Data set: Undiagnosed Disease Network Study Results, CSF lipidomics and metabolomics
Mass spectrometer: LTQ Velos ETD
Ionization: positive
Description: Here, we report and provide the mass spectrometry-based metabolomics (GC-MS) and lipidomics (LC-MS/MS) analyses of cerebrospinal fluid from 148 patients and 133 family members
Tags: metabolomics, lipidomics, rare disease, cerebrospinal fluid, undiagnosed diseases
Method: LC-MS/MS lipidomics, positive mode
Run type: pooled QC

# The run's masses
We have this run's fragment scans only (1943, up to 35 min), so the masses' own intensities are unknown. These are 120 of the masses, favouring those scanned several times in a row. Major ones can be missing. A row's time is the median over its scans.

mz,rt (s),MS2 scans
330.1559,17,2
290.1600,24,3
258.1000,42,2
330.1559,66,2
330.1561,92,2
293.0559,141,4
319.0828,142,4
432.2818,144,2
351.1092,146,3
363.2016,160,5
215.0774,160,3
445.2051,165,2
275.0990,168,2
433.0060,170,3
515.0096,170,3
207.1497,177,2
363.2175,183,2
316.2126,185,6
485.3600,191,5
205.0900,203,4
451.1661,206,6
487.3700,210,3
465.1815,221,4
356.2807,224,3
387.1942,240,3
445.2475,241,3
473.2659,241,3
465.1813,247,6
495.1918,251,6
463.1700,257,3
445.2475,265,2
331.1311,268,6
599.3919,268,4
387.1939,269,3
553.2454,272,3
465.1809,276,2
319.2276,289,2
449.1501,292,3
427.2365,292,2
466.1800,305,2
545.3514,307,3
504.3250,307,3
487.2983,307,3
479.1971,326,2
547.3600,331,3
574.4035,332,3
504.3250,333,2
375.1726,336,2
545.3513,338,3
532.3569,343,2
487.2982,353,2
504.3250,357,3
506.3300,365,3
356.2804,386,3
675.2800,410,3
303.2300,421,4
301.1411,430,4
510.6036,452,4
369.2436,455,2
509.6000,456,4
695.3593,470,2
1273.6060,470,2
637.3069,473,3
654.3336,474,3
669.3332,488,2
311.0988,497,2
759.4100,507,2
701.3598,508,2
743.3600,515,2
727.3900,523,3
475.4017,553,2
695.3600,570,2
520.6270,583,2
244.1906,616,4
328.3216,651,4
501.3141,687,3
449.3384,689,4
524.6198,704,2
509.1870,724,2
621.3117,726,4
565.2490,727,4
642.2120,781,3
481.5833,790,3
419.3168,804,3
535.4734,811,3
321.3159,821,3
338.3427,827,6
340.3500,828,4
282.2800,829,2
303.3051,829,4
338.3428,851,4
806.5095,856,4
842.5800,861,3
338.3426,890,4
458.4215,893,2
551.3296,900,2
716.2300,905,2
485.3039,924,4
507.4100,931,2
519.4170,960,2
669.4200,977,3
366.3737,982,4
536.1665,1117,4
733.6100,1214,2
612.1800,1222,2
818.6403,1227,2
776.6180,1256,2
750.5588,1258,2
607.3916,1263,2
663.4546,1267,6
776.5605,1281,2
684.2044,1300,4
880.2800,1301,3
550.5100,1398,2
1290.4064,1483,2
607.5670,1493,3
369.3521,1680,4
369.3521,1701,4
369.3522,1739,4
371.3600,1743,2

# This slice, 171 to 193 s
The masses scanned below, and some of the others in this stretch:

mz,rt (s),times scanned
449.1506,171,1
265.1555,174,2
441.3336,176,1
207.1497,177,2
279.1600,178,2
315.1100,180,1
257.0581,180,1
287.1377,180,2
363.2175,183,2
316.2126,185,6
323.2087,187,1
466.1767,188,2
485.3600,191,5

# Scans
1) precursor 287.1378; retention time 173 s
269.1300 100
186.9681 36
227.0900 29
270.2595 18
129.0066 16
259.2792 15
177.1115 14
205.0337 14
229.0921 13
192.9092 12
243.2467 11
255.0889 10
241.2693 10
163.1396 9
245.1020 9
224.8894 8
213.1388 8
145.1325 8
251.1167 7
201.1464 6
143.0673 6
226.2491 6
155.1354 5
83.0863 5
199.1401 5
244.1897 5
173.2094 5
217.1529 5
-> Composition C14H20N2NaO3+; not identified further. This ion alone may not settle the call.

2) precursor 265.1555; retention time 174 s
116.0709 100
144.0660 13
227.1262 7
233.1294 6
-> C14H21N2O3+; most likely C14H20N2O3 as [M+H]+. No structure assigned.
Peak assignments: m/z 116.0709 C5H10NO2+; m/z 144.0660 C6H10NO3+; m/z 233.1294 C13H17N2O2+ (CH4O lost)

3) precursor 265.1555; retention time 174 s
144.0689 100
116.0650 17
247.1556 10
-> Best ion formula, uncertain: C14H21N2O3+.
Peak assignments: m/z 144.0689 C9H8N2+•

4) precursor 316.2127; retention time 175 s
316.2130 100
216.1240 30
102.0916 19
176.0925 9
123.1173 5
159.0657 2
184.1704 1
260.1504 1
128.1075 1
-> [M+H]+ of C16H29NO5; best candidate, uncertain: COC(=O)CCC(=O)OCCN1C(C)(C)CC(O)CC1(C)C.
Peak assignments: m/z 102.0916 C5H12NO+; m/z 123.1173 C9H15+; m/z 128.1075 C7H14NO+; m/z 159.0657 C7H11O4+; m/z 176.0925 C7H14NO4+; m/z 184.1704 C11H22NO+; m/z 216.1240 C10H18NO4+; m/z 260.1504 C12H22NO5+ (C4H8 lost); m/z 316.2130 precursor
Ranked candidates for C16H29NO5 [M+H]+: 63% COC(=O)CCC(=O)OCCN1C(C)(C)CC(O)CC1(C)C; 6% C=C(CC(=O)OC)OOCCN1C(C)(C)CC(O)CC1(C)C; 3% COC(=O)CCC(=O)OCCN1C(C)(C)CCC(O)C1(C)C; 28% none of these

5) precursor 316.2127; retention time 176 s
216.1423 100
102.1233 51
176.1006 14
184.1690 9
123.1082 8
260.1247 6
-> Composition C16H30NO5+; not identified further. A better scan would help confirm this. Some main peaks are unassigned, so the spectrum may be mixed.

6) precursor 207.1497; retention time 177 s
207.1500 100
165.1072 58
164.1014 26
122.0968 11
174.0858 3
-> Best ion formula, uncertain: C12H19N2O+.

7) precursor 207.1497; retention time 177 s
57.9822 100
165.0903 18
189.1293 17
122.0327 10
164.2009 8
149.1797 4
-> Composition C12H19N2O+; not identified further. A better scan would help confirm this. Some main peaks are unassigned, so the spectrum may be mixed.

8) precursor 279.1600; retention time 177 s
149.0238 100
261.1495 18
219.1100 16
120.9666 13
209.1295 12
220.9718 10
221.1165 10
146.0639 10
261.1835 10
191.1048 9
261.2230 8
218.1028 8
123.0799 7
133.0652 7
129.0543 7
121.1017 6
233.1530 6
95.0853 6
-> C16H23O4+; most likely C16H22O4 as [M+H]+. No structure assigned. Class: Benzene and substituted derivatives.
Peak assignments: m/z 95.0853 C7H11+; m/z 121.1017 C9H13+; m/z 123.0799 C8H11O+; m/z 129.0543 C6H9O3+; m/z 133.0652 C9H9O+; m/z 149.0238 C8H5O3+; m/z 261.1495 C16H21O3+ (H2O lost)
Ranked candidates for C16H22O4 [M+H]+: 22% Dibutyl phthalate, CCCCOC(=O)c1ccccc1C(=O)OCCCC; 3% Octyl hydrogen phthalate, CCCCCCCCOC(=O)c1ccccc1C(=O)O; 3% Diisobutyl phthalate, CC(C)COC(=O)c1ccccc1C(=O)OCC(C)C; 72% none of these

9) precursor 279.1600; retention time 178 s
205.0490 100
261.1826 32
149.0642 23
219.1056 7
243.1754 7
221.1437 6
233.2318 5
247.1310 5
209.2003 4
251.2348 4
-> Composition C16H23O4+; not identified further. A better scan would help confirm this. Some main peaks are unassigned, so the spectrum may be mixed.

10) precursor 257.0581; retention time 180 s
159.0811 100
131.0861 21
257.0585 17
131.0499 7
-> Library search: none. Tentative formulas, best first: C11H14O5P+, score 0.57; C12H14ClO4+, score 0.34; C13H14KO3+, score 0.09. If right, neutral C11H13O5P, [M+H]+. If C11H14O5P+: fragments: 159.0811 C11H11O+, 131.0861 C10H11+, 131.0499 C9H7O+. Losses from the precursor: H3PO4 to 159.0811.

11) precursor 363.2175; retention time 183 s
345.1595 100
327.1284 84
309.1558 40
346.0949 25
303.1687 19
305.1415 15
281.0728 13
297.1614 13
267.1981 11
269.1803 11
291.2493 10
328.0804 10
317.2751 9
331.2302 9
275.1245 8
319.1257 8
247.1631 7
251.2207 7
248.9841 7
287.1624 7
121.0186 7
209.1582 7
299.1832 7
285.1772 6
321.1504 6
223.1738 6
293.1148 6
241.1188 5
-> Composition C21H31O5+; not identified further. A better scan would help confirm this. Some main peaks are unassigned, so the spectrum may be mixed.

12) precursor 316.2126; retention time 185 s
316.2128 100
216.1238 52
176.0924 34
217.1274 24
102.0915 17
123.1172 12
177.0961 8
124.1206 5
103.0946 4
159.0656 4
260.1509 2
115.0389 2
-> Tentatively COC(=O)CCC(=O)OCCN1C(C)(C)CC(O)CC1(C)C or a related isomer (C16H29NO5, [M+H]+).
Peak assignments: m/z 102.0915 C5H12NO+; m/z 115.0389 C5H7O3+; m/z 123.1172 C9H15+; m/z 159.0656 C7H11O4+; m/z 176.0924 C7H14NO4+; m/z 216.1238 C10H18NO4+; m/z 260.1509 C12H22NO5+ (C4H8 lost); m/z 316.2128 precursor
Ranked candidates for C16H29NO5 [M+H]+: 34% COC(=O)CCC(=O)OCCN1C(C)(C)CC(O)CC1(C)C; 12% C=C(CC(=O)OC)OOCCN1C(C)(C)CC(O)CC1(C)C; 5% COC(=O)CCC(=O)OCCN1C(C)(C)CCC(O)C1(C)C; 49% none of these

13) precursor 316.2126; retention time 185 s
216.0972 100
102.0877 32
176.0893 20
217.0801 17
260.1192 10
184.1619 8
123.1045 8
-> Composition C16H30NO5+; not identified further. A better scan would help confirm this.

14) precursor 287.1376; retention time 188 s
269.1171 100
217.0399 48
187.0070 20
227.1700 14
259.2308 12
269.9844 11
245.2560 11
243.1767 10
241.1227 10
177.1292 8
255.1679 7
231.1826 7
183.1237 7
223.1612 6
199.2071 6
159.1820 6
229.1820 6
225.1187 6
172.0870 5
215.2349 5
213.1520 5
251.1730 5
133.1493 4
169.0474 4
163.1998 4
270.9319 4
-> Best ion formula, uncertain: C14H20N2NaO3+. This ion alone may not settle the call.

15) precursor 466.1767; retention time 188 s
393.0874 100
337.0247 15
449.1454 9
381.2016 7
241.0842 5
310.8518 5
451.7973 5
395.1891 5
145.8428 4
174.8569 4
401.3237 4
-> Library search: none. Formula: undetermined.

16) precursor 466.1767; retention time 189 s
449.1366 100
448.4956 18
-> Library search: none. Formula: undetermined.

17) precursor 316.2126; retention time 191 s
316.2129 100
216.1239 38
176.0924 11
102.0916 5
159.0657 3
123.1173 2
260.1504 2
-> [M+H]+ of C16H29NO5; best candidate, uncertain: COC(=O)CCC(=O)OCCN1C(C)(C)CC(O)CC1(C)C.
Peak assignments: m/z 102.0916 C5H12NO+; m/z 123.1173 C9H15+; m/z 159.0657 C7H11O4+; m/z 176.0924 C7H14NO4+; m/z 216.1239 C10H18NO4+; m/z 260.1504 C12H22NO5+ (C4H8 lost); m/z 316.2129 precursor
Ranked candidates for C16H29NO5 [M+H]+: 65% COC(=O)CCC(=O)OCCN1C(C)(C)CC(O)CC1(C)C; 6% C=C(CC(=O)OC)OOCCN1C(C)(C)CC(O)CC1(C)C; 3% COC(=O)CCC(=O)OCCN1C(C)(C)CCC(O)C1(C)C; 26% none of these

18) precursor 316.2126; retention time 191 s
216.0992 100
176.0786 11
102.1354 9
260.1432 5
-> Composition C16H30NO5+; not identified further. A better scan would help confirm this.

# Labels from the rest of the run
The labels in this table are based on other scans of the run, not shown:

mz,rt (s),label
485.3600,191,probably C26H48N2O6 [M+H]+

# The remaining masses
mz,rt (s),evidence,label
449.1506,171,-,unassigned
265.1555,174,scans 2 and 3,probably C14H20N2O3 [M+H]+
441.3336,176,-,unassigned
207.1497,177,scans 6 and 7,tentatively C12H19N2O+
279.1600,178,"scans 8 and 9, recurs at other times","probably C16H22O4 [M+H]+ (perhaps background, or a peak's tail)"
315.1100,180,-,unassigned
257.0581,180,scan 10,unassigned
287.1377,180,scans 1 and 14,probably C14H20N2NaO3+
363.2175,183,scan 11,probably C21H31O5+ (the spectrum may be mixed)
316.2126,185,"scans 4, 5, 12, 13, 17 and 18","tentatively COC(=O)CCC(=O)OCCN1C(C)(C)CC(O)CC1(C)C, C16H29NO5 [M+H]+, usually a lab contaminant"
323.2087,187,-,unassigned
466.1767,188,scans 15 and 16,unassigned